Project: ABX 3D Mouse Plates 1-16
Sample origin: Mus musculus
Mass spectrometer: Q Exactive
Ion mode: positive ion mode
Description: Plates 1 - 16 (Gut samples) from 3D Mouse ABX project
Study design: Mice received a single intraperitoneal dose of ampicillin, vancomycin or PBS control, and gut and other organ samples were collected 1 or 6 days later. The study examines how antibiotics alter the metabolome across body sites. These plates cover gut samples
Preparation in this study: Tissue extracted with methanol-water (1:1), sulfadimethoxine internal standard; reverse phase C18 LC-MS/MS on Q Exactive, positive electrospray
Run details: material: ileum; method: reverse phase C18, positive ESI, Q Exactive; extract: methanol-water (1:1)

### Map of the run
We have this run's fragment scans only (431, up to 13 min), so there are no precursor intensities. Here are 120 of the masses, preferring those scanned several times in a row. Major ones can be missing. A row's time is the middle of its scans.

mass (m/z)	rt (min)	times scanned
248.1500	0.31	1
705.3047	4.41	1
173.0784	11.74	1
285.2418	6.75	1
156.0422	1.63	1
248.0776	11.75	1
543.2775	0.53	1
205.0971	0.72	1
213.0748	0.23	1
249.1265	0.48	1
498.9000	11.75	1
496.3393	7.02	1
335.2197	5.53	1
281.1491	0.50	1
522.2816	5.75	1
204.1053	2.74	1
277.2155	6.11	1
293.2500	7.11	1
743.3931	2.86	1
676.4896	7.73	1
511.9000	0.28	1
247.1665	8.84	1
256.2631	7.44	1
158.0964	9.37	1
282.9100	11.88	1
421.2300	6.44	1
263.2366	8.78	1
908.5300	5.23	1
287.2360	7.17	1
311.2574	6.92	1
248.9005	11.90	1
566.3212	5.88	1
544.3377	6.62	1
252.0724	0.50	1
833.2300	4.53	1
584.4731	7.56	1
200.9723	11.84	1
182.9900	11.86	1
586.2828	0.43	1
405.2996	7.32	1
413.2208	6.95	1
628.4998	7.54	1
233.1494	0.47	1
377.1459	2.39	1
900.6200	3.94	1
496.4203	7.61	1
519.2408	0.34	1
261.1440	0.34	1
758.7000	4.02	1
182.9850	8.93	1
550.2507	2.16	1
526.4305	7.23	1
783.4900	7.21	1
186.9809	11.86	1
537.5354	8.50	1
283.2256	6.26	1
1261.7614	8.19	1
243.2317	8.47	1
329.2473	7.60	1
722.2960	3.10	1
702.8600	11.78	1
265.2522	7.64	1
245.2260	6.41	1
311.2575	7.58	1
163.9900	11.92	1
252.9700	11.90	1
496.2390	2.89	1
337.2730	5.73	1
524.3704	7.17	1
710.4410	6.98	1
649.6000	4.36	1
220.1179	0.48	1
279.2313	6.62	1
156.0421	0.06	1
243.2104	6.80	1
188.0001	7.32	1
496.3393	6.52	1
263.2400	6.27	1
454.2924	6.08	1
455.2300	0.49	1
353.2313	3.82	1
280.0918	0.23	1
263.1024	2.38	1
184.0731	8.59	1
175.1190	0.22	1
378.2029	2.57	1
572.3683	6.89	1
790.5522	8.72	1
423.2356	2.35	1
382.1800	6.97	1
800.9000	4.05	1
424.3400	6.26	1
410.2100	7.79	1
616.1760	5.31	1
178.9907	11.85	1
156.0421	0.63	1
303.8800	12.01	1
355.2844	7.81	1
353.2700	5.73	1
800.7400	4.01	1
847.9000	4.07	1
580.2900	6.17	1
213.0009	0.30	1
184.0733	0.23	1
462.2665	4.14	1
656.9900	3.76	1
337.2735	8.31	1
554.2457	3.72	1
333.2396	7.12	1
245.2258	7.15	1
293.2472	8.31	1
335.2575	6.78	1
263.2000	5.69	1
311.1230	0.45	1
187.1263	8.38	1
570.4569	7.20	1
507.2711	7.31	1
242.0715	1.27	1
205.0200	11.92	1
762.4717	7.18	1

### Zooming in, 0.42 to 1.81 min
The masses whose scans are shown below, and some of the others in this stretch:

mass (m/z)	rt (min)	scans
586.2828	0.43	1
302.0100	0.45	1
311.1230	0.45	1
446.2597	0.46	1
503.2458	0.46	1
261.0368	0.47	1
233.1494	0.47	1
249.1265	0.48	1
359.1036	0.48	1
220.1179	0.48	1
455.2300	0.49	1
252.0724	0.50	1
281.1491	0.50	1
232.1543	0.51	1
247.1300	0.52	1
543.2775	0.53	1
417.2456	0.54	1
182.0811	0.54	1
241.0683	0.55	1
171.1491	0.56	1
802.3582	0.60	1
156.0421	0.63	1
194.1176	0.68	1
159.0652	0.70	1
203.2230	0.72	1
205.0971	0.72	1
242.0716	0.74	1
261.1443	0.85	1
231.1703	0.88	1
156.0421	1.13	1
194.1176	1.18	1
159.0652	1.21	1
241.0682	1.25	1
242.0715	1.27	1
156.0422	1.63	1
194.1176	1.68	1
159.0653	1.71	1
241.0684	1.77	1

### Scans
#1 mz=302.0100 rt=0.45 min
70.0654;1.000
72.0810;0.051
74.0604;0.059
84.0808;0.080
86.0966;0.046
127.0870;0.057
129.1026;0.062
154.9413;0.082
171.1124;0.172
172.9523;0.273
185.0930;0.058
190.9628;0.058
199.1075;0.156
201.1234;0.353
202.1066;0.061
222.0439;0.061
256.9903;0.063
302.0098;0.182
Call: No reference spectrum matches. Formula: undetermined. By mass alone: 84.0808 C5H10N+, 74.0604 C3H8NO+, 72.0810 C4H10N+, 70.0654 C4H8N+. Often a marker: 70.0654 (proline immonium); isomers are possible.

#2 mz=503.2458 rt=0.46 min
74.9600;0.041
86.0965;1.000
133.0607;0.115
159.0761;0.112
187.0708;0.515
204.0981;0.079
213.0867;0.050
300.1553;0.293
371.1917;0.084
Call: Best ion formula, uncertain: C20H35N6O9+. This ion alone may not settle the call.
Peak formulas, by exact mass:
86.0965 C5H12N+
133.0607 C4H9N2O3+
159.0761 C6H11N2O3+
187.0708 C7H11N2O4+
204.0981 C7H14N3O4+
213.0867 C9H13N2O4+
300.1553 C13H22N3O5+
371.1917 C16H27N4O6+

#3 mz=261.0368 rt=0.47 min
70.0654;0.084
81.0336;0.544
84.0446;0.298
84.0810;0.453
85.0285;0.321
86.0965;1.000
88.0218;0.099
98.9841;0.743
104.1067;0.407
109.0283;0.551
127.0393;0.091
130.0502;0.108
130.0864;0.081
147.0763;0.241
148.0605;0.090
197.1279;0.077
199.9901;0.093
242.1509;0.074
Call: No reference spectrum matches. Formula: undetermined. Losses from the precursor: C6H10O5 to 98.9841. By mass alone: 130.0502 C5H8NO3+, 127.0393 C6H7O3+, 109.0283 C6H5O2+, 85.0285 C4H5O2+, 84.0810 C5H10N+, 84.0446 C4H6NO+, 81.0336 C5H5O+, 70.0654 C4H8N+. Often a marker: 84.0810 (lysine or pipecolate immonium), 84.0446 (glutamate or glutamine fragment); isomers are possible.

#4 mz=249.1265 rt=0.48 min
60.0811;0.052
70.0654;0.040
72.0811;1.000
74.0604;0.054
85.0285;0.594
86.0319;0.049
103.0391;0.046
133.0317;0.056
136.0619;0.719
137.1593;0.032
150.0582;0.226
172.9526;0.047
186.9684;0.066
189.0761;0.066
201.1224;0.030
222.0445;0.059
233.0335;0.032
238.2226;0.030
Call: Tentatively CSCCC(NC(=O)C(N)C(C)C)C(=O)O or a related isomer (C10H20N2O3S, [M+H]+).
Peak formulas, by exact mass:
60.0811 C3H10N+
70.0654 C4H8N+
72.0811 C4H10N+
74.0604 C3H8NO+
85.0285 C4H5O2+
103.0391 C4H7O3+
133.0317 C5H9O2S+
150.0582 C5H12NO2S+ (C5H9NO lost)

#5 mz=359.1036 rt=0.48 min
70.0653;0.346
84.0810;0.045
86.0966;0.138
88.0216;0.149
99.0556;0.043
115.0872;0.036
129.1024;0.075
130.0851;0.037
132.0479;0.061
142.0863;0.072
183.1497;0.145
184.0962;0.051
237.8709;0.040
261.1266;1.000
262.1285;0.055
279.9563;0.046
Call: Likely Phosphopantetheine, CC(C)(COP(=O)(O)O)C(O)C(=O)NCCC(=O)NCCS (C11H23N2O7PS, [M+H]+). Class: Organic phosphoric acids and derivatives.
Peak formulas, by exact mass:
70.0653 C4H8N+
84.0810 C5H10N+
86.0966 C5H12N+
88.0216 C3H6NS+
99.0556 C4H7N2O+
129.1024 C6H13N2O+
132.0479 C5H10NOS+
142.0863 C7H12NO2+
183.1497 C10H19N2O+
184.0962 C9H14NO3+
261.1266 C11H21N2O3S+ (H3PO4 lost)
Candidates for C11H23N2O7PS [M+H]+, with the chance of each:
0.72 Phosphopantetheine, CC(C)(COP(=O)(O)O)C(O)C(=O)NCCC(=O)NCCS
0.07 4'-Phosphopantetheine, CC(C)(COO[PH](=O)O)C(O)C(=O)NCCC(=O)NCCS
0.03 CC(C)(CO)C(OP(=O)(O)O)C(=O)NCCC(=O)NCCS
0.18 something else

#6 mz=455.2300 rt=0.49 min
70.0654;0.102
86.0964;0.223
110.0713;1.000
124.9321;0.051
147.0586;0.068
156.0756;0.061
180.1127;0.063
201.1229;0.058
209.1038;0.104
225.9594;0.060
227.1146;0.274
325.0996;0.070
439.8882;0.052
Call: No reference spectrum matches. Formula: undetermined. By mass alone: 110.0713 C5H8N3+, 86.0964 C5H12N+, 70.0654 C4H8N+. Often a marker: 110.0713 (histidine immonium), 86.0964 (leucine or isoleucine immonium); isomers are possible.

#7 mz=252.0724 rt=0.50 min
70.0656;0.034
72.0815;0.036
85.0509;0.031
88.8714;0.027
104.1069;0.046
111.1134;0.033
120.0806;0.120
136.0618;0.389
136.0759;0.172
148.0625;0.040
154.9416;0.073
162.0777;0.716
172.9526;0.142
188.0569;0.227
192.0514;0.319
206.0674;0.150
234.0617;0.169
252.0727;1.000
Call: [M+H]+ of C9H9N5O4; best candidate, uncertain: 2-(9H-purin-6-ylamino)butanedioic acid, O=C(O)CC(Nc1ncnc2[nH]cnc12)C(=O)O. Class: Carboxylic acids and derivatives.
Peak formulas, by exact mass:
136.0618 C5H6N5+
148.0625 C6H6N5+
162.0777 C7H8N5+ (C2H2O4 lost)
188.0569 C8H6N5O+ (CH2O2 + H2O lost)
192.0514 C7H6N5O2+ (C2H4O2 lost)
206.0674 C8H8N5O2+ (CH2O2 lost)
234.0617 C9H8N5O3+ (H2O lost)
252.0727 C9H10N5O4+ precursor
Candidates for C9H9N5O4 [M+H]+, with the chance of each:
0.68 2-(9H-purin-6-ylamino)butanedioic acid, O=C(O)CC(Nc1ncnc2[nH]cnc12)C(=O)O
0.32 something else

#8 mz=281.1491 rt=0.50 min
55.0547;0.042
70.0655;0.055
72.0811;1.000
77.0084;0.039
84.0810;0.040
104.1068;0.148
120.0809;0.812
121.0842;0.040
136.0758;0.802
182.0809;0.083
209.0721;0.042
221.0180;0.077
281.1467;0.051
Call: Likely Val-Tyr, CC(C)C(N)C(=O)NC(Cc1ccc(O)cc1)C(=O)O or a close isomer (C14H20N2O4, [M+H]+).
Peak formulas, by exact mass:
55.0547 C4H7+
70.0655 C4H8N+
72.0811 C4H10N+
104.1068 C5H14NO+
120.0809 C8H10N+
136.0758 C8H10NO+
182.0809 C9H12NO3+ (C5H9NO lost)
281.1467 C14H21N2O4+ precursor

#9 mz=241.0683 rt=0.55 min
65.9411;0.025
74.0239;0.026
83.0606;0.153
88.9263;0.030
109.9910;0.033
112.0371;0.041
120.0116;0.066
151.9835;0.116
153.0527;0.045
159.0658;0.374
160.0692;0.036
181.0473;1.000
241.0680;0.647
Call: Likely triacetin, CC(=O)OCC(COC(C)=O)OC(C)=O (C9H14O6, [M+Na]+).
Peak formulas, by exact mass:
153.0527 C6H10NaO3+ (C3H4O3 lost)
159.0658 C7H11O4+ (C2H3NaO2 lost)
181.0473 C7H10NaO4+ (C2H4O2 lost)
241.0680 C9H14NaO6+ precursor
Candidates for C9H14O6 [M+Na]+, with the chance of each:
0.85 triacetin, CC(=O)OCC(COC(C)=O)OC(C)=O
0.15 something else

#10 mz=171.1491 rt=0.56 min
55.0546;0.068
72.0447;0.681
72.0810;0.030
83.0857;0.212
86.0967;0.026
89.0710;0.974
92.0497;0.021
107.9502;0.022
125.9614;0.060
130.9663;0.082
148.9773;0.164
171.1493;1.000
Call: Likely formula C9H18N2O ([M+H]+, ion C9H19N2O+).
Peak formulas, by exact mass:
55.0546 C4H7+
72.0447 C3H6NO+ (C6H13N lost)
83.0857 C6H11+ (C3H8N2O lost)
89.0710 C3H9N2O+ (C6H10 lost)
171.1493 C9H19N2O+ precursor
Candidates for C9H18N2O [M+H]+, with the chance of each:
0.28 3-Cyclohexyl-1,1-dimethylurea, CN(C)C(=O)NC1CCCCC1
0.72 something else

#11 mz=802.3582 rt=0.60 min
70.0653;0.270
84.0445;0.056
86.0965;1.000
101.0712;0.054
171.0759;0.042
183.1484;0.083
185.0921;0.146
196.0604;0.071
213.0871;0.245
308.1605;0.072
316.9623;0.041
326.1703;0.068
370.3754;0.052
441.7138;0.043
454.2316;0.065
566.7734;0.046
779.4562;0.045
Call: Likely formula C32H51N9O15 ([M+H]+, ion C32H52N9O15+). This scan alone may not settle the call.
Peak formulas, by exact mass:
70.0653 C4H8N+
84.0445 C4H6NO+
86.0965 C5H12N+
101.0712 C4H9N2O+
171.0759 C7H11N2O3+
183.1484 C10H19N2O+
185.0921 C8H13N2O3+
196.0604 C9H10NO4+
213.0871 C9H13N2O4+
326.1703 C15H24N3O5+
Candidates for C32H51N9O15 [M+H]+, with the chance of each:
0.11 CCC(C)C(NC(=O)C1CCCN1C(=O)C(N)CC(=O)O)C(=O)NC(CCC(N)=O)C(=O)NC(CC(N)=O)C(=O)NC(C(=O)NC(CC(=O)O)C(=O)O)C(C)O (in silico)
0.89 something else

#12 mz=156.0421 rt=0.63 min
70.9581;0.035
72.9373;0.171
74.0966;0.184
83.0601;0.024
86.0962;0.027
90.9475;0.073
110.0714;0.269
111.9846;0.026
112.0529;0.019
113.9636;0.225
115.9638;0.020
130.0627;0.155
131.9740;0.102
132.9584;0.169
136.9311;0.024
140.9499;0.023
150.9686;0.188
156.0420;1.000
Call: Reads as inorganic or metal-containing ion. This scan alone may not settle the call.

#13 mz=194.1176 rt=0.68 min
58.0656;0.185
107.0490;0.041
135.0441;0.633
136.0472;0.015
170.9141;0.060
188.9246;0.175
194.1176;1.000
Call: Tentatively (4-carboxyphenyl)methyl-trimethylazanium, C[N+](C)(C)Cc1ccc(C(=O)O)cc1 or a related isomer (C11H16NO2, [M]+). Class: Benzene and substituted derivatives.
Peak formulas, by exact mass:
58.0656 C3H8N+
107.0490 C7H7O+ (C4H9NO lost)
135.0441 C8H7O2+ (C3H9N lost)
194.1176 C11H16NO2+ precursor
Candidates for C11H16NO2 [M]+, with the chance of each:
0.43 (4-carboxyphenyl)methyl-trimethylazanium, C[N+](C)(C)Cc1ccc(C(=O)O)cc1
0.03 (3-carboxyphenyl)methyl-trimethylazanium, C[N+](C)(C)Cc1cccc(C(=O)O)c1
0.54 something else

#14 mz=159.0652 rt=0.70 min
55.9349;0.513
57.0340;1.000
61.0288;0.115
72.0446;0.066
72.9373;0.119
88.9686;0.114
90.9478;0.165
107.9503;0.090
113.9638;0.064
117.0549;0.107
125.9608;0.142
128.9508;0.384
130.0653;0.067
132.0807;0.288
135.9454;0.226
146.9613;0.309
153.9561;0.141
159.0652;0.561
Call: Best ion formula, uncertain: C7H11O4+.

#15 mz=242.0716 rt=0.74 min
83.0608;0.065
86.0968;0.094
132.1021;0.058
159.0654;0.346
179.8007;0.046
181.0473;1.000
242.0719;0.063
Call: Likely triacetin, CC(=O)OCC(COC(C)=O)OC(C)=O (C9H14O6, [M+Na]+). Class: Glycerolipids. What was isolated is the M+1 isotope of that ion.

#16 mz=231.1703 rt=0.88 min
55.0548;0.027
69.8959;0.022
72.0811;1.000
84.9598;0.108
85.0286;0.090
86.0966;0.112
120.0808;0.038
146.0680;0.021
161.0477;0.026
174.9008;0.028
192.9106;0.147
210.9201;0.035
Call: Likely formula C11H22N2O3 ([M+H]+, ion C11H23N2O3+).
Peak formulas, by exact mass:
72.0811 C4H10N+
85.0286 C4H5O2+
86.0966 C5H12N+
Candidates for C11H22N2O3 [M+H]+, with the chance of each:
0.18 Valylleucine, CC(C)CC(NC(=O)C(N)C(C)C)C(=O)O
0.08 ValylIsoleucine, CCC(C)C(NC(=O)C(N)C(C)C)C(=O)O
0.74 something else

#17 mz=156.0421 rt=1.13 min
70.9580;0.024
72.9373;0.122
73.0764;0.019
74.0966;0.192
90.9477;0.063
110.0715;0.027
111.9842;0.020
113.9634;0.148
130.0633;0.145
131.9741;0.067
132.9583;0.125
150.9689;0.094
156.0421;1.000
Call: Reads as inorganic or metal-containing ion. This scan alone may not settle the call.

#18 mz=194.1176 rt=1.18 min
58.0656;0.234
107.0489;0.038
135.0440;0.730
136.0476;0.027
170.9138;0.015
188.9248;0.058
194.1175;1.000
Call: [M]+ of C11H16NO2; best candidate, uncertain: (4-carboxyphenyl)methyl-trimethylazanium, C[N+](C)(C)Cc1ccc(C(=O)O)cc1.
Peak formulas, by exact mass:
58.0656 C3H8N+
107.0489 C7H7O+ (C4H9NO lost)
135.0440 C8H7O2+ (C3H9N lost)
194.1175 C11H16NO2+ precursor
Candidates for C11H16NO2 [M]+, with the chance of each:
0.58 (4-carboxyphenyl)methyl-trimethylazanium, C[N+](C)(C)Cc1ccc(C(=O)O)cc1
0.06 (3-carboxyphenyl)methyl-trimethylazanium, C[N+](C)(C)Cc1cccc(C(=O)O)c1
0.36 something else

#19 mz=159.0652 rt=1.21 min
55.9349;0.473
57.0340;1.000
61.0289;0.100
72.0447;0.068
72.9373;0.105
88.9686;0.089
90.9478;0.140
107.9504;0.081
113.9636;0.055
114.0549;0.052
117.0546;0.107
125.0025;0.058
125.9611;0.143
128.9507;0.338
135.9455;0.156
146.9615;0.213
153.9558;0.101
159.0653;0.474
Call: Best ion formula, uncertain: C7H11O4+. May be an in-source fragment.

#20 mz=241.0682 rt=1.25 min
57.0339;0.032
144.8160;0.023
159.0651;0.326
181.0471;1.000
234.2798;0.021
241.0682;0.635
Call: Likely triacetin, CC(=O)OCC(COC(C)=O)OC(C)=O (C9H14O6, [M+Na]+).
Peak formulas, by exact mass:
159.0651 C7H11O4+ (C2H3NaO2 lost)
181.0471 C7H10NaO4+ (C2H4O2 lost)
241.0682 C9H14NaO6+ precursor
Candidates for C9H14O6 [M+Na]+, with the chance of each:
0.78 triacetin, CC(=O)OCC(COC(C)=O)OC(C)=O
0.22 something else

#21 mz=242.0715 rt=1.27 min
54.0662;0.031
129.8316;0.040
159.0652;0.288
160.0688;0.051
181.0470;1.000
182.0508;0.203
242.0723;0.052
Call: Likely triacetin, CC(=O)OCC(COC(C)=O)OC(C)=O (C9H14O6, [M+Na]+). Class: Glycerolipids. What was isolated is the M+1 isotope of that ion.

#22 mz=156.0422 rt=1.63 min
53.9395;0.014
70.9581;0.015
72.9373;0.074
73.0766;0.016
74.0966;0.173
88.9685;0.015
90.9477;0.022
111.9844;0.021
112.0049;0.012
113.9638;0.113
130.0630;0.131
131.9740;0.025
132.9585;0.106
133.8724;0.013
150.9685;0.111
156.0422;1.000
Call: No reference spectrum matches. Formula: undetermined.

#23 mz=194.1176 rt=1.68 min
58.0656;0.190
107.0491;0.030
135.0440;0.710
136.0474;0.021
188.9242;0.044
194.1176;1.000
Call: [M]+ of C11H16NO2; best candidate, uncertain: (4-carboxyphenyl)methyl-trimethylazanium, C[N+](C)(C)Cc1ccc(C(=O)O)cc1.
Peak formulas, by exact mass:
58.0656 C3H8N+
107.0491 C7H7O+ (C4H9NO lost)
135.0440 C8H7O2+ (C3H9N lost)
194.1176 C11H16NO2+ precursor
Candidates for C11H16NO2 [M]+, with the chance of each:
0.58 (4-carboxyphenyl)methyl-trimethylazanium, C[N+](C)(C)Cc1ccc(C(=O)O)cc1
0.06 (3-carboxyphenyl)methyl-trimethylazanium, C[N+](C)(C)Cc1cccc(C(=O)O)c1
0.36 something else

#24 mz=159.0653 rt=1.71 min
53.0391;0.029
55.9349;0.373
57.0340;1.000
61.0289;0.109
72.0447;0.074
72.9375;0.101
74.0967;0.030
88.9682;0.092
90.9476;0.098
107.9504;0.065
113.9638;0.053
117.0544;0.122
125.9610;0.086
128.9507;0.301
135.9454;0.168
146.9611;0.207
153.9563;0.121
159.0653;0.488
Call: Best ion formula, uncertain: C7H11O4+. May be an in-source fragment.

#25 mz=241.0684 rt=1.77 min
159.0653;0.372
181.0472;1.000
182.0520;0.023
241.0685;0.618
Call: [M+Na]+ of C9H14O6; best candidate, uncertain: triacetin, CC(=O)OCC(COC(C)=O)OC(C)=O.
Peak formulas, by exact mass:
159.0653 C7H11O4+ (C2H3NaO2 lost)
181.0472 C7H10NaO4+ (C2H4O2 lost)
241.0685 C9H14NaO6+ precursor
Candidates for C9H14O6 [M+Na]+, with the chance of each:
0.69 triacetin, CC(=O)OCC(COC(C)=O)OC(C)=O
0.31 something else

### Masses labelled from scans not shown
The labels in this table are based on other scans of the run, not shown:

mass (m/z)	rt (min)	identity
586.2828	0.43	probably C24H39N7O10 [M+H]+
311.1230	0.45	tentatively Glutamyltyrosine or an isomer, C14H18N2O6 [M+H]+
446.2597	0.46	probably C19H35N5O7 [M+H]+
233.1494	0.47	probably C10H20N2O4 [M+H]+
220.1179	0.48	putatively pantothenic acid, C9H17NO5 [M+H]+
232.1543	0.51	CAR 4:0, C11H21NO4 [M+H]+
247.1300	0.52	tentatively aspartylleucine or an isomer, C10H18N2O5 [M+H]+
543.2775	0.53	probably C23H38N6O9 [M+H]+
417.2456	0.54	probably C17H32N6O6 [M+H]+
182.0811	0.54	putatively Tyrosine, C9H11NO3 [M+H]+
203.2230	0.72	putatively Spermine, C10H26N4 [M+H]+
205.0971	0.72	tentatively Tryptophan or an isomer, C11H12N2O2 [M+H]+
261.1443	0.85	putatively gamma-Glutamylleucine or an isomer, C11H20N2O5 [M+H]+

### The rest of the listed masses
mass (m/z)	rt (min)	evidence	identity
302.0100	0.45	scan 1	unlabelled
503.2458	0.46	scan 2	tentatively C20H35N6O9+
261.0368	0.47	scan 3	unlabelled
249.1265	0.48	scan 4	tentatively CSCCC(NC(=O)C(N)C(C)C)C(=O)O or an isomer, C10H20N2O3S [M+H]+
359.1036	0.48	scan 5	likely Phosphopantetheine, C11H23N2O7PS [M+H]+
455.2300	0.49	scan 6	unlabelled
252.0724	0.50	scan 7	tentatively 2-(9H-purin-6-ylamino)butanedioic acid, C9H9N5O4 [M+H]+
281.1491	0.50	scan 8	likely Val-Tyr or an isomer, C14H20N2O4 [M+H]+
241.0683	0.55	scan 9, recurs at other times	likely triacetin, C9H14O6 [M+Na]+ (perhaps background, or a peak's tail)
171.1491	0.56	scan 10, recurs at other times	probably C9H18N2O [M+H]+ (perhaps background, or a peak's tail)
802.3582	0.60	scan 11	probably C32H51N9O15 [M+H]+
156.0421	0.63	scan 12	probably an inorganic or metal-containing ion
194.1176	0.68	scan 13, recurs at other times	tentatively (4-carboxyphenyl)methyl-trimethylazanium or an isomer, C11H16NO2 [M]+, usually a lab contaminant (perhaps background, or a peak's tail)
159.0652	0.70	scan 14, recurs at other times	tentatively C7H11O4+ (perhaps background, or a peak's tail)
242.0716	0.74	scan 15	perhaps an isotope peak of C9H14NaO6+
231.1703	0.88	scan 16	probably C11H22N2O3 [M+H]+
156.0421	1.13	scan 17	probably an inorganic or metal-containing ion
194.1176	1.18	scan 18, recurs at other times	tentatively (4-carboxyphenyl)methyl-trimethylazanium, C11H16NO2 [M]+, usually a lab contaminant (perhaps background, or a peak's tail)
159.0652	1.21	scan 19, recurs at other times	tentatively C7H11O4+ (perhaps background, or a peak's tail)
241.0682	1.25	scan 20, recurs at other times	likely triacetin, C9H14O6 [M+Na]+ (perhaps background, or a peak's tail)
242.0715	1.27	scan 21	perhaps an isotope peak of C9H14NaO6+
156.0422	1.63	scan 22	unlabelled
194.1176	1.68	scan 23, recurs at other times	tentatively (4-carboxyphenyl)methyl-trimethylazanium, C11H16NO2 [M]+, usually a lab contaminant (perhaps background, or a peak's tail)
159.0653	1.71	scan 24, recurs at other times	tentatively C7H11O4+ (perhaps background, or a peak's tail)
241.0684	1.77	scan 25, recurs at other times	tentatively triacetin, C9H14O6 [M+Na]+ (perhaps background, or a peak's tail)